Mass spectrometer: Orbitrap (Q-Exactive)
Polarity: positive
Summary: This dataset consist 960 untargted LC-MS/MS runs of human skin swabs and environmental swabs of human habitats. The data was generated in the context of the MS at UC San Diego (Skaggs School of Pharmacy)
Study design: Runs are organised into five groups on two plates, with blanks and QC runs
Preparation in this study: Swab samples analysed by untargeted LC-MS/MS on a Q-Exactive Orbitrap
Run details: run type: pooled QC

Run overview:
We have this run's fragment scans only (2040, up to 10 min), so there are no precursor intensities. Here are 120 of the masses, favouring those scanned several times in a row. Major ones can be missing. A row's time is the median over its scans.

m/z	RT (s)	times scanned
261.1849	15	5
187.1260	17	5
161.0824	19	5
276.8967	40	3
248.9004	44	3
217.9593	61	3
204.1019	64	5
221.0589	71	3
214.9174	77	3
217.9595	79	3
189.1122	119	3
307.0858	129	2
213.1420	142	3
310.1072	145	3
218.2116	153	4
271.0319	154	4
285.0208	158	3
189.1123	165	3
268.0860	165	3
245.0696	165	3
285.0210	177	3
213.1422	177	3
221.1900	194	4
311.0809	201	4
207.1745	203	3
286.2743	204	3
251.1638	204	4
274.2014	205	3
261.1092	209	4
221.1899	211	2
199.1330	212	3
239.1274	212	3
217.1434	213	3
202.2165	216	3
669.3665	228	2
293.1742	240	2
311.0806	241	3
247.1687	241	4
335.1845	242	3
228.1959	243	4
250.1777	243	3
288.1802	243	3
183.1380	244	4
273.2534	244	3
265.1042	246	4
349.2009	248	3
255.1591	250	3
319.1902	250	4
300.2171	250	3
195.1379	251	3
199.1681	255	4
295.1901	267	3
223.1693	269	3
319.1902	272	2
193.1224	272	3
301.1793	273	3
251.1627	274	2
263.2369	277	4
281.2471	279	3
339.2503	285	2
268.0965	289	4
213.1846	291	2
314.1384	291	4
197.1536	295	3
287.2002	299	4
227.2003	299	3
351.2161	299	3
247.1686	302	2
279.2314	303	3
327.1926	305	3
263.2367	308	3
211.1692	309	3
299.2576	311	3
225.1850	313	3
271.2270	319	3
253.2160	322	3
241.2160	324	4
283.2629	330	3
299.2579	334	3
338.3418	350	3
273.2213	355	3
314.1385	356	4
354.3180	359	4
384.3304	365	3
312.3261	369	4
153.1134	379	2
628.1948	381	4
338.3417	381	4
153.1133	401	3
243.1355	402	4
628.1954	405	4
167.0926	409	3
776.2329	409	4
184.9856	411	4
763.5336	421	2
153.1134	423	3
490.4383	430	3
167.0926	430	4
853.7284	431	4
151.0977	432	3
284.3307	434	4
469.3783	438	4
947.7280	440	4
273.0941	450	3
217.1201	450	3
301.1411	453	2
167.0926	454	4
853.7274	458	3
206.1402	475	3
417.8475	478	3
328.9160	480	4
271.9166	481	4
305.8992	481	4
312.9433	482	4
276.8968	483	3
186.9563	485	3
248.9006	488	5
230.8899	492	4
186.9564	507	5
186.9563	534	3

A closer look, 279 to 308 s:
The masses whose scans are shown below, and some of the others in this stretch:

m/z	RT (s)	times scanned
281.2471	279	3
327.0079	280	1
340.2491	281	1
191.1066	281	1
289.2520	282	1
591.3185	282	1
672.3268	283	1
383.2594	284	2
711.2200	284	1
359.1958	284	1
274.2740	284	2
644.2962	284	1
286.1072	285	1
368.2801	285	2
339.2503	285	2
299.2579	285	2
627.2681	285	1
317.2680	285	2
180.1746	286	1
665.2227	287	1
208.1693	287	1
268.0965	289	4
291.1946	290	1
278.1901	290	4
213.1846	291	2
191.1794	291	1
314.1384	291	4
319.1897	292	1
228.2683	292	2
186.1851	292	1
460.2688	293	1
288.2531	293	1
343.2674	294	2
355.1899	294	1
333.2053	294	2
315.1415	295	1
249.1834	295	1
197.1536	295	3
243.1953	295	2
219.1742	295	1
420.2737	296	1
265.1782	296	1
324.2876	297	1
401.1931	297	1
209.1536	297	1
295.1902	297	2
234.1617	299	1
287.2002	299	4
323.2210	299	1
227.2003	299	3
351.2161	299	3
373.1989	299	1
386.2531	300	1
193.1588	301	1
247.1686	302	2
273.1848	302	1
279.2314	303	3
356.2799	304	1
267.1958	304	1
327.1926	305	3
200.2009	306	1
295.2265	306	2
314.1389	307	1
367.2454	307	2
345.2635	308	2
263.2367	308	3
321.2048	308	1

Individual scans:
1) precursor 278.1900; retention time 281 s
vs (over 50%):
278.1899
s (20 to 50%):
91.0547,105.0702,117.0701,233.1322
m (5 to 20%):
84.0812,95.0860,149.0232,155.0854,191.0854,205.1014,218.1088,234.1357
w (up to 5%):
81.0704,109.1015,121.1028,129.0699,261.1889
The ion is C20H24N+.
Peak assignments: m/z 278.1899 precursor | m/z 233.1322 C18H17+ loss of C2H7N | m/z 218.1088 C17H14+• | m/z 205.1014 C16H13+ loss of C4H11N | m/z 191.0854 C15H11+ loss of C5H13N | m/z 155.0854 C12H11+ loss of C8H13N | m/z 129.0699 C10H9+ loss of C10H15N | m/z 117.0701 C9H9+ loss of C11H15N | m/z 109.1015 C8H13+ loss of C12H11N | m/z 105.0702 C8H9+ loss of C12H15N | m/z 95.0860 C7H11+ loss of C13H13N | m/z 91.0547 C7H7+ loss of C13H17N | m/z 84.0812 C5H10N+ loss of C15H14 | m/z 81.0704 C6H9+ loss of C14H15N

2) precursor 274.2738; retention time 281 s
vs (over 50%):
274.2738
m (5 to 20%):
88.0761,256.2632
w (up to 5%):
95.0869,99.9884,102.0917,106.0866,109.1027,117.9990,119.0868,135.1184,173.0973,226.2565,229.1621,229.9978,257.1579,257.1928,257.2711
The ion is C16H36NO2+. Class: Fatty Acyls.
Peak assignments: m/z 274.2738 precursor | m/z 256.2632 C16H34NO+ loss of H2O

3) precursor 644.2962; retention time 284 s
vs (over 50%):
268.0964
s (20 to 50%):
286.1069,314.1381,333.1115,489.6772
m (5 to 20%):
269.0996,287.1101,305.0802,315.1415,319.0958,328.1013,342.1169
Likely Coumarin 314, CCOC(=O)c1cc2cc3c4c(c2oc1=O)CCCN4CCC3 (C18H19NO4, [2M+NH4]+). This ion alone may not settle the call.
Peak assignments: m/z 342.1169 C25H14N2+• | m/z 319.0958 C18H13N3O3+• | m/z 314.1381 C18H20NO4+ | m/z 286.1069 C16H16NO4+ (piece *OC(=O)c1cc2cc3c4c(c2oc1=O)CCCN4CCC3) | m/z 268.0964 C16H14NO3+ (piece *C(=O)c1cc2cc3c4c(c2oc1=O)CCCN4CCC3)

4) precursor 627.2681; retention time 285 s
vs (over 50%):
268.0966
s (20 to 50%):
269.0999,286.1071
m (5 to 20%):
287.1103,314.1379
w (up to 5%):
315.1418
Comes out with scan 3, and the two masses fit one molecule, C18H19NO4, as [2M+NH4]+ there and [2M+H]+ here. So this ion is probably C36H39N2O8+.
Peak assignments: m/z 314.1379 C15H22O7+• | m/z 286.1071 C16H16NO4+ | m/z 268.0966 C16H14NO3+

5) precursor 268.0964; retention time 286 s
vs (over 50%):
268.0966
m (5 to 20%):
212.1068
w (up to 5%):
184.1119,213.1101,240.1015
The ion is C16H14NO3+. Class: Coumarins and derivatives. May be an in-source fragment.
Peak assignments: m/z 268.0966 precursor | m/z 240.1015 C15H14NO2+ loss of CO | m/z 212.1068 C14H14NO+ loss of C2O2 | m/z 184.1119 C13H14N+ loss of C3O3

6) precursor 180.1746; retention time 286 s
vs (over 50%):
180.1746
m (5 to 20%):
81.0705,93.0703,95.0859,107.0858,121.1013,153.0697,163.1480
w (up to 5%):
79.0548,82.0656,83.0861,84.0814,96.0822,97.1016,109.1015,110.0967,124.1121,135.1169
The ion is C12H22N+.
Peak assignments: m/z 180.1746 precursor | m/z 163.1480 C12H19+ loss of NH3 | m/z 135.1169 C10H15+ loss of C2H7N | m/z 124.1121 C8H14N+ loss of C4H8 | m/z 110.0967 C7H12N+ loss of C5H10 | m/z 109.1015 C8H13+ loss of C4H9N | m/z 107.0858 C8H11+ loss of C4H11N | m/z 97.1016 C7H13+ loss of C5H9N | m/z 95.0859 C7H11+ loss of C5H11N | m/z 93.0703 C7H9+ loss of C5H13N | m/z 84.0814 C5H10N+ loss of C7H12 | m/z 83.0861 C6H11+ loss of C6H11N | m/z 82.0656 C5H8N+ loss of C7H14 | m/z 81.0705 C6H9+ loss of C6H13N | m/z 79.0548 C6H7+ loss of C6H15N

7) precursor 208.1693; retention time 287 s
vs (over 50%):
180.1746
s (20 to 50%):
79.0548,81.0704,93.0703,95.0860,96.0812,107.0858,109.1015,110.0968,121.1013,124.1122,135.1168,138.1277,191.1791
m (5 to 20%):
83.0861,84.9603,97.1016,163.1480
The ion is C13H22NO+.
Peak assignments: m/z 180.1746 C12H22N+ loss of CO | m/z 163.1480 C12H19+ loss of CH3NO | m/z 138.1277 C9H16N+ loss of C4H6O | m/z 135.1168 C10H15+ loss of C3H7NO | m/z 124.1122 C8H14N+ loss of C5H8O | m/z 110.0968 C7H12N+ loss of C6H10O | m/z 109.1015 C8H13+ loss of C5H9NO | m/z 107.0858 C8H11+ loss of C5H11NO | m/z 97.1016 C7H13+ loss of C6H9NO | m/z 96.0812 C6H10N+ loss of C7H12O | m/z 95.0860 C7H11+ loss of C6H11NO | m/z 93.0703 C7H9+ loss of C6H13NO | m/z 83.0861 C6H11+ loss of C7H11NO | m/z 81.0704 C6H9+ loss of C7H13NO | m/z 79.0548 C6H7+ loss of C7H15NO

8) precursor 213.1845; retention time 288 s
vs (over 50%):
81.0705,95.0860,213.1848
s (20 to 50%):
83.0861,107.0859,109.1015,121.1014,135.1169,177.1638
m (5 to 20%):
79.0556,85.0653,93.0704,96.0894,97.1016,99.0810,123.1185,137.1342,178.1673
The ion is C13H25O2+.
Peak assignments: m/z 213.1848 precursor | m/z 177.1638 C13H21+ loss of 2 H2O | m/z 135.1169 C10H15+ | m/z 109.1015 C8H13+ loss of C5H12O2 | m/z 107.0859 C8H11+ | m/z 99.0810 C6H11O+ loss of C7H14O | m/z 97.1016 C7H13+ loss of C6H12O2 | m/z 95.0860 C7H11+ loss of C6H14O2 | m/z 93.0704 C7H9+ | m/z 85.0653 C5H9O+ loss of C8H16O | m/z 83.0861 C6H11+ loss of C7H14O2 | m/z 81.0705 C6H9+ loss of C7H16O2

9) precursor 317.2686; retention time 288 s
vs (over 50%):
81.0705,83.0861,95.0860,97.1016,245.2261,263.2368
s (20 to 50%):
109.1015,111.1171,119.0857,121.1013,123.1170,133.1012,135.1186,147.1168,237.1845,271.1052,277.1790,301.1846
C18H37O4+; most likely C18H36O4 as [M+H]+. No structure assigned. Class: Fatty Acyls.
Peak assignments: m/z 263.2368 C18H31O+ loss of 3 H2O | m/z 245.2261 C18H29+ | m/z 237.1845 C15H25O2+ | m/z 147.1168 C11H15+ | m/z 133.1012 C10H13+ | m/z 123.1170 C9H15+ | m/z 119.0857 C9H11+ | m/z 111.1171 C8H15+ | m/z 109.1015 C8H13+ | m/z 97.1016 C7H13+ | m/z 95.0860 C7H11+ | m/z 83.0861 C6H11+ | m/z 81.0705 C6H9+

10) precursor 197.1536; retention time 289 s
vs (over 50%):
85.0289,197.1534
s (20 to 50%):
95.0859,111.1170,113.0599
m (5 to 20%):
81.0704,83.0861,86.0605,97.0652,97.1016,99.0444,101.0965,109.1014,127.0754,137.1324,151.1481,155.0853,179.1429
The ion is C12H21O2+.
Peak assignments: m/z 197.1534 precursor | m/z 179.1429 C12H19O+ loss of H2O | m/z 151.1481 C11H19+ loss of CH2O2 | m/z 137.1324 C10H17+ loss of C2H4O2 | m/z 127.0754 C7H11O2+ loss of C5H10 | m/z 113.0599 C6H9O2+ loss of C6H12 | m/z 111.1170 C8H15+ loss of C4H6O2 | m/z 109.1014 C8H13+ loss of C4H8O2 | m/z 101.0965 C6H13O+ loss of C6H8O | m/z 99.0444 C5H7O2+ loss of C7H14 | m/z 97.1016 C7H13+ loss of C5H8O2 | m/z 97.0652 C6H9O+ loss of C6H12O | m/z 95.0859 C7H11+ loss of C5H10O2 | m/z 85.0289 C4H5O2+ loss of C8H16 | m/z 83.0861 C6H11+ loss of C6H10O2 | m/z 81.0704 C6H9+ loss of C6H12O2

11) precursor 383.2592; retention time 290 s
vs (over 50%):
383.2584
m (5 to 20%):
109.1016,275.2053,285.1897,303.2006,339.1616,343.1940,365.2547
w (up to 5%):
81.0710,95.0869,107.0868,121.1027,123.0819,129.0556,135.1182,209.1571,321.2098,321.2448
Low-mass fragments fit 129.0556 C6H9O3+, 109.1016 C8H13+. No formula scored well. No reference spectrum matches.

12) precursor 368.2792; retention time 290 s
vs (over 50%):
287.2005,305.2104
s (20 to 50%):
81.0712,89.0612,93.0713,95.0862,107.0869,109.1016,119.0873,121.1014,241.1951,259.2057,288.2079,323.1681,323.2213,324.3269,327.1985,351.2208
The ion is C21H38NO4+.

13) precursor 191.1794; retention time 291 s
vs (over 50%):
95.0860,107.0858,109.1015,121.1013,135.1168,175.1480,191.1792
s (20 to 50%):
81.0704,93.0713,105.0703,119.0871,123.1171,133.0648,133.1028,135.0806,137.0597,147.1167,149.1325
The ion is C14H23+.
Peak assignments: m/z 191.1792 precursor | m/z 175.1480 C13H19+ loss of CH4 | m/z 149.1325 C11H17+ loss of C3H6 | m/z 147.1167 C11H15+ loss of C3H8 | m/z 135.1168 C10H15+ loss of C4H8 | m/z 123.1171 C9H15+ loss of C5H8 | m/z 109.1015 C8H13+ loss of C6H10 | m/z 107.0858 C8H11+ loss of C6H12 | m/z 105.0703 C8H9+ loss of C6H14 | m/z 95.0860 C7H11+ loss of C7H12 | m/z 81.0704 C6H9+ loss of C8H14

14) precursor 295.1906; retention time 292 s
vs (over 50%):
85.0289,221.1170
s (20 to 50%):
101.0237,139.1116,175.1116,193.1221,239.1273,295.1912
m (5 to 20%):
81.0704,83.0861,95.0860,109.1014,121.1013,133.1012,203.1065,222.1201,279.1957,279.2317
The ion is C17H27O4+.
Peak assignments: m/z 295.1912 precursor | m/z 239.1273 C13H19O4+ loss of C4H8 | m/z 221.1170 C13H17O3+ loss of C4H10O | m/z 193.1221 C12H17O2+ loss of C5H10O2 | m/z 175.1116 C12H15O+ loss of C5H12O3 | m/z 139.1116 C9H15O+ loss of C8H12O3 | m/z 133.1012 C10H13+ loss of C7H14O4 | m/z 109.1014 C8H13+ loss of C9H14O4 | m/z 101.0237 C4H5O3+ loss of C13H22O | m/z 95.0860 C7H11+ | m/z 85.0289 C4H5O2+ | m/z 83.0861 C6H11+ | m/z 81.0704 C6H9+

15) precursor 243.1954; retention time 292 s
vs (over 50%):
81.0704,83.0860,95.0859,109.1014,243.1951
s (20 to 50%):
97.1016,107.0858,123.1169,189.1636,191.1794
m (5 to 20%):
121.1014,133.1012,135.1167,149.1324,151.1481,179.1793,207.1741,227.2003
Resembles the [M+H-H2O]+ spectrum of Brassylic acid (O=C(O)CCCCCCCCCCCC(=O)O, m/z 227.1642); the precursor differs by +CH4. Ion formula C14H27O3+. The scaffold is a hypothesis.
Peak assignments: m/z 243.1951 precursor | m/z 207.1741 C14H23O+ loss of 2 H2O | m/z 189.1636 C14H21+ loss of 3 H2O | m/z 179.1793 C13H23+ loss of CH2O2 + H2O | m/z 151.1481 C11H19+ loss of C3H8O3 | m/z 149.1324 C11H17+ | m/z 133.1012 C10H13+ | m/z 123.1169 C9H15+ loss of C5H12O3 | m/z 109.1014 C8H13+ loss of C6H14O3 | m/z 107.0858 C8H11+ | m/z 97.1016 C7H13+ loss of C7H14O3 | m/z 95.0859 C7H11+ loss of C7H16O3 | m/z 83.0860 C6H11+ loss of C8H16O3 | m/z 81.0704 C6H9+ loss of C8H18O3

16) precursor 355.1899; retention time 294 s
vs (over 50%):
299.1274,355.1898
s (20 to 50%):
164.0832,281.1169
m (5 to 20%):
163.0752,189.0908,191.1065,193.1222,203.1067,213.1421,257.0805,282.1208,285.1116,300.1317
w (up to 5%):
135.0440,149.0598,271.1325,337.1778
Best ion formula, uncertain: C22H27O4+.
Peak assignments: m/z 355.1898 precursor | m/z 299.1274 C18H19O4+ loss of C4H8 | m/z 285.1116 C17H17O4+ loss of C5H10 | m/z 281.1169 C18H17O3+ loss of C4H10O | m/z 271.1325 C17H19O3+ loss of C5H8O | m/z 257.0805 C15H13O4+ loss of C7H14 | m/z 203.1067 C13H15O2+ loss of C9H12O2 | m/z 193.1222 C12H17O2+ loss of C10H10O2 | m/z 191.1065 C12H15O2+ loss of C10H12O2 | m/z 189.0908 C12H13O2+ loss of C10H14O2 | m/z 164.0832 C10H12O2+• | m/z 163.0752 C10H11O2+ loss of C12H16O2 | m/z 149.0598 C9H9O2+ | m/z 135.0440 C8H7O2+

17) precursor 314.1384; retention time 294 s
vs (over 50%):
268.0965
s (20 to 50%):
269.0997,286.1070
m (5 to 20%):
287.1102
Best structure, with high confidence: Coumarin 314, CCOC(=O)c1cc2cc3c4c(c2oc1=O)CCCN4CCC3 (C18H19NO4, [M+H]+).
Ranked candidates for C18H19NO4 [M+H]+: Coumarin 314, CCOC(=O)c1cc2cc3c4c(c2oc1=O)CCCN4CCC3: 94% | something else: 6%
Peak assignments: m/z 286.1070 C16H16NO4+ loss of C2H4 | m/z 268.0965 C16H14NO3+ loss of C2H6O

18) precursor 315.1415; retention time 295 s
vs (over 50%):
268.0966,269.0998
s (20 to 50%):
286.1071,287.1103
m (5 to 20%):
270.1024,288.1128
Precursor loses C2H4 to 287.1103, C2H6O to 269.0998. No formula scored well. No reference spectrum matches.

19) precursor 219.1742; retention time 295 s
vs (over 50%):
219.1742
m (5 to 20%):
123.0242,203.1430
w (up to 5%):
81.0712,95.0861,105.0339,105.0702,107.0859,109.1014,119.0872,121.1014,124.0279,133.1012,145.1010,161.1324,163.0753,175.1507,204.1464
The ion is C15H23O+.
Peak assignments: m/z 219.1742 precursor | m/z 203.1430 C14H19O+ loss of CH4 | m/z 161.1324 C12H17+ loss of C3H6O | m/z 145.1010 C11H13+ loss of C4H10O | m/z 133.1012 C10H13+ loss of C5H10O | m/z 109.1014 C8H13+ loss of C7H10O | m/z 107.0859 C8H11+ loss of C7H12O | m/z 105.0702 C8H9+ loss of C7H14O | m/z 105.0339 C7H5O+ loss of C8H18 | m/z 95.0861 C7H11+ loss of C8H12O

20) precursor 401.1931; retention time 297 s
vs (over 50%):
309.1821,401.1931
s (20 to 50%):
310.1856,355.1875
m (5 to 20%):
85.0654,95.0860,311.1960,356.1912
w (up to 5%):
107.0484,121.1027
The ion is C21H30NaO6+. This ion alone may not settle the call.
Peak assignments: m/z 401.1931 precursor | m/z 355.1875 C20H28NaO4+ loss of CH2O2 | m/z 309.1821 C19H26NaO2+ loss of C2H4O4 | m/z 107.0484 C7H7O+ | m/z 95.0860 C7H11+ | m/z 85.0654 C5H9O+

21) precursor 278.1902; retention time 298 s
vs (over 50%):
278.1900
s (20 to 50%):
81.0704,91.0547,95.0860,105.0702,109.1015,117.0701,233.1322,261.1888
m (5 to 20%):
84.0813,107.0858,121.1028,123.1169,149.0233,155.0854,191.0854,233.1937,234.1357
The ion is C20H24N+.
Peak assignments: m/z 278.1900 precursor | m/z 233.1322 C18H17+ loss of C2H7N | m/z 191.0854 C15H11+ loss of C5H13N | m/z 155.0854 C12H11+ loss of C8H13N | m/z 123.1169 C9H15+ loss of C11H9N | m/z 117.0701 C9H9+ loss of C11H15N | m/z 109.1015 C8H13+ loss of C12H11N | m/z 107.0858 C8H11+ loss of C12H13N | m/z 105.0702 C8H9+ loss of C12H15N | m/z 95.0860 C7H11+ loss of C13H13N | m/z 91.0547 C7H7+ loss of C13H17N | m/z 84.0813 C5H10N+ loss of C15H14 | m/z 81.0704 C6H9+ loss of C14H15N

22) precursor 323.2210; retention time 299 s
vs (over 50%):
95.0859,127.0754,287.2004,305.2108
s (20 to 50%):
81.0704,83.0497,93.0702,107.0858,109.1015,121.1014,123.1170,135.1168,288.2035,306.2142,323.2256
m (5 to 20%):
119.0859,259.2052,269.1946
The ion is C19H31O4+.
Peak assignments: m/z 323.2256 precursor | m/z 305.2108 C19H29O3+ loss of H2O | m/z 287.2004 C19H27O2+ loss of 2 H2O | m/z 259.2052 C18H27O+ loss of CH2O2 + H2O | m/z 135.1168 C10H15+ loss of C9H16O4 | m/z 127.0754 C7H11O2+ loss of C12H20O2 | m/z 123.1170 C9H15+ | m/z 119.0859 C9H11+ | m/z 109.1015 C8H13+ | m/z 107.0858 C8H11+ | m/z 95.0859 C7H11+ | m/z 93.0702 C7H9+ | m/z 83.0497 C5H7O+ | m/z 81.0704 C6H9+

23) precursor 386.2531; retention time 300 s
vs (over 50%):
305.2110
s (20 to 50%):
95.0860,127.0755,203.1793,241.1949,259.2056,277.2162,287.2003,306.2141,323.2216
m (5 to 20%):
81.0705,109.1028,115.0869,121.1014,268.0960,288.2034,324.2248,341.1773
The ion is C20H36NO6+.
Peak assignments: m/z 323.2216 C19H31O4+ loss of CH5NO2 | m/z 305.2110 C19H29O3+ | m/z 287.2003 C19H27O2+ | m/z 277.2162 C18H29O2+ loss of C2H7NO4 | m/z 259.2056 C18H27O+ | m/z 241.1949 C18H25+ | m/z 203.1793 C15H23+ loss of C5H13NO6 | m/z 127.0755 C7H11O2+ | m/z 95.0860 C7H11+ | m/z 81.0705 C6H9+

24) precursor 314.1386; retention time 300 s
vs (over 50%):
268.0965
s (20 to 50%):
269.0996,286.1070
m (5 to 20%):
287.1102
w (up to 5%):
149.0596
Best structure, with high confidence: Coumarin 314, CCOC(=O)c1cc2cc3c4c(c2oc1=O)CCCN4CCC3 (C18H19NO4, [M+H]+).
Ranked candidates for C18H19NO4 [M+H]+: Coumarin 314, CCOC(=O)c1cc2cc3c4c(c2oc1=O)CCCN4CCC3: 95% | something else: 5%
Peak assignments: m/z 286.1070 C16H16NO4+ loss of C2H4 | m/z 268.0965 C16H14NO3+ loss of C2H6O | m/z 149.0596 C9H9O2+ loss of C9H11NO2

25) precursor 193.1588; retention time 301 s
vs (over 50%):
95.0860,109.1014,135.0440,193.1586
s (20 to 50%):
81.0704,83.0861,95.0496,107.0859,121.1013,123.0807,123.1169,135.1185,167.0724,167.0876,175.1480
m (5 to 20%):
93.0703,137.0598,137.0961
The ion is C13H21O+.
Peak assignments: m/z 193.1586 precursor | m/z 175.1480 C13H19+ loss of H2O | m/z 137.0961 C9H13O+ loss of C4H8 | m/z 123.1169 C9H15+ loss of C4H6O | m/z 123.0807 C8H11O+ loss of C5H10 | m/z 109.1014 C8H13+ loss of C5H8O | m/z 107.0859 C8H11+ loss of C5H10O | m/z 95.0860 C7H11+ loss of C6H10O | m/z 95.0496 C6H7O+ loss of C7H14 | m/z 93.0703 C7H9+ loss of C6H12O | m/z 83.0861 C6H11+ loss of C7H10O | m/z 81.0704 C6H9+ loss of C7H12O

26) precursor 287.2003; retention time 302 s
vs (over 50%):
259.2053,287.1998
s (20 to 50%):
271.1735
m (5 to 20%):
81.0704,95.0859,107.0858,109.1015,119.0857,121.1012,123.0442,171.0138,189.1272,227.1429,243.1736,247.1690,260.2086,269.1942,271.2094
The ion is C19H27O2+.
Peak assignments: m/z 287.1998 precursor | m/z 259.2053 C18H27O+ loss of CO | m/z 247.1690 C16H23O2+ loss of C3H4 | m/z 227.1429 C16H19O+ loss of C3H8O | m/z 189.1272 C13H17O+ loss of C6H10O | m/z 123.0442 C7H7O2+ loss of C12H20 | m/z 119.0857 C9H11+ loss of C10H16O2 | m/z 109.1015 C8H13+ loss of C11H14O2 | m/z 107.0858 C8H11+ loss of C11H16O2 | m/z 95.0859 C7H11+ loss of C12H16O2 | m/z 81.0704 C6H9+

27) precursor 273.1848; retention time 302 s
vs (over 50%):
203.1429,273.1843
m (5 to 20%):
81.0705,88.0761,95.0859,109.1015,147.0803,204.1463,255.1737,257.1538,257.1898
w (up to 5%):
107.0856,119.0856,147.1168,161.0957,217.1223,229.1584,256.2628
Best ion formula, uncertain: C18H25O2+.
Peak assignments: m/z 273.1843 precursor | m/z 257.1538 C17H21O2+ loss of CH4 | m/z 229.1584 C16H21O+ loss of C2H4O | m/z 217.1223 C14H17O2+ loss of C4H8 | m/z 203.1429 C14H19O+ loss of C4H6O | m/z 161.0957 C11H13O+ loss of C7H12O | m/z 147.1168 C11H15+ loss of C7H10O2 | m/z 147.0803 C10H11O+ loss of C8H14O | m/z 119.0856 C9H11+ loss of C9H14O2 | m/z 109.1015 C8H13+ loss of C10H12O2 | m/z 107.0856 C8H11+ loss of C10H14O2 | m/z 95.0859 C7H11+ loss of C11H14O2 | m/z 81.0705 C6H9+ loss of C12H16O2

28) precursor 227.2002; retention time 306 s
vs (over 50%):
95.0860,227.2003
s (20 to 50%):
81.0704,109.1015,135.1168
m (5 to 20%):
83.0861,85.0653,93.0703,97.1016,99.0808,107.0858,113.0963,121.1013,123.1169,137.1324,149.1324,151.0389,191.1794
The ion is C14H27O2+.
Peak assignments: m/z 227.2003 precursor | m/z 191.1794 C14H23+ loss of 2 H2O | m/z 149.1324 C11H17+ | m/z 137.1324 C10H17+ loss of C4H10O2 | m/z 123.1169 C9H15+ loss of C5H12O2 | m/z 113.0963 C7H13O+ loss of C7H14O | m/z 109.1015 C8H13+ loss of C6H14O2 | m/z 107.0858 C8H11+ | m/z 99.0808 C6H11O+ loss of C8H16O | m/z 97.1016 C7H13+ loss of C7H14O2 | m/z 95.0860 C7H11+ loss of C7H16O2 | m/z 93.0703 C7H9+ | m/z 85.0653 C5H9O+ loss of C9H18O | m/z 83.0861 C6H11+ loss of C8H16O2 | m/z 81.0704 C6H9+ loss of C8H18O2

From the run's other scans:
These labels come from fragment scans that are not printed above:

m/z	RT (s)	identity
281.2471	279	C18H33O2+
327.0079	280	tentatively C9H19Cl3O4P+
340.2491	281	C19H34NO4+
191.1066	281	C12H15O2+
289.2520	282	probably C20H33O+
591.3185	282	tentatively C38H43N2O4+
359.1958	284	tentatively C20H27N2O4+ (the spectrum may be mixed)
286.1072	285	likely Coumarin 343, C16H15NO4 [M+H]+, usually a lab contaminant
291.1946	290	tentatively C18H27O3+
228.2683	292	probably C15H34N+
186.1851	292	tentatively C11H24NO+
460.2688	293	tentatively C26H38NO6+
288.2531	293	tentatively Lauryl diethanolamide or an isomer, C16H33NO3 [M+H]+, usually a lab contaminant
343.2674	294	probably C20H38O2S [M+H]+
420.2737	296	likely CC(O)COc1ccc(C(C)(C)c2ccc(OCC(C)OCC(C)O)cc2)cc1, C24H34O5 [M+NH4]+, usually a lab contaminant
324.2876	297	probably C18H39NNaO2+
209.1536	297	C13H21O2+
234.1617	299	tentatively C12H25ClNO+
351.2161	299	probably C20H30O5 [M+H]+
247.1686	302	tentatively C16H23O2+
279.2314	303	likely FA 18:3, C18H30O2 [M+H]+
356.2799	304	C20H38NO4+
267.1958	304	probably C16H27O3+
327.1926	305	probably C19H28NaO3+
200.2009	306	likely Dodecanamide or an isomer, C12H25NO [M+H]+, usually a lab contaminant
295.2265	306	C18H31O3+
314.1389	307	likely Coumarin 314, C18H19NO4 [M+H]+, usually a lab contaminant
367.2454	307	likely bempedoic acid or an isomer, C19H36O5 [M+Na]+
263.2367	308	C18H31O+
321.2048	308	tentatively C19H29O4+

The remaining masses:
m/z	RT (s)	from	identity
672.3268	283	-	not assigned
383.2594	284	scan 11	not assigned
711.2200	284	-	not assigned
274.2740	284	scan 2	C16H36NO2+
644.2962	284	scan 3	likely Coumarin 314, C18H19NO4 [2M+NH4]+, usually a lab contaminant
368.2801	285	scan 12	probably C21H38NO4+
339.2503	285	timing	probably [M+Na]+ of the molecule that gives 317.2680 (C18H36O4)
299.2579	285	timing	probably [M+H-H2O]+ of the molecule that gives 317.2680 (C18H36O4)
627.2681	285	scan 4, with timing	probably [2M+H]+ of the molecule that gives 644.2962 (likely Coumarin 314), usually a lab contaminant
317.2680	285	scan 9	probably C18H36O4 [M+H]+
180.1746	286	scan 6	C12H22N+
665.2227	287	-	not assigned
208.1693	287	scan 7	C13H22NO+
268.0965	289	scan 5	C16H14NO3+
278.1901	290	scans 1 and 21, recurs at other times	C20H24N+ (perhaps background, or a peak's tail)
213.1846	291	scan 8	C13H25O2+
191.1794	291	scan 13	C14H23+
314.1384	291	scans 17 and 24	Coumarin 314, C18H19NO4 [M+H]+, usually a lab contaminant
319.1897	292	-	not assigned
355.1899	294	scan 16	tentatively C22H27O4+
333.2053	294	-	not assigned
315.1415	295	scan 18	not assigned
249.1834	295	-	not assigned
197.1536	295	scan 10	C12H21O2+
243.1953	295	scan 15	C14H27O3+
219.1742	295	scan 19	C15H23O+
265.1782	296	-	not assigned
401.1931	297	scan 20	probably C21H30NaO6+
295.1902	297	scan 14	C17H27O4+
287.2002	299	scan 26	C19H27O2+
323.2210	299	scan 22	C19H31O4+
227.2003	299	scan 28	C14H27O2+
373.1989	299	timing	probably [M+Na]+ of the molecule that gives 351.2161 (C20H30O5)
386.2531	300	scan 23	C20H36NO6+
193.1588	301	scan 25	C13H21O+
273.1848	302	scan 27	tentatively C18H25O2+
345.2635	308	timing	probably [M+H]+ of the molecule that gives 367.2454 (likely bempedoic acid or an isomer)

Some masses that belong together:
- At 284 s, 2 masses probably come from one molecule, likely Coumarin 314 (C18H19NO4), usually a lab contaminant: 644.2962 [2M+NH4]+ and 627.2681 [2M+H]+.
- At 285 s, 3 masses probably come from one molecule, C18H36O4: 317.2680 [M+H]+, 339.2503 [M+Na]+ and 299.2579 [M+H-H2O]+.
- At 299 s, 2 masses probably come from one molecule, C20H30O5: 351.2161 [M+H]+ and 373.1989 [M+Na]+.
- At 307 s, 2 masses probably come from one molecule, likely bempedoic acid or an isomer (C19H36O5): 367.2454 [M+Na]+ and 345.2635 [M+H]+.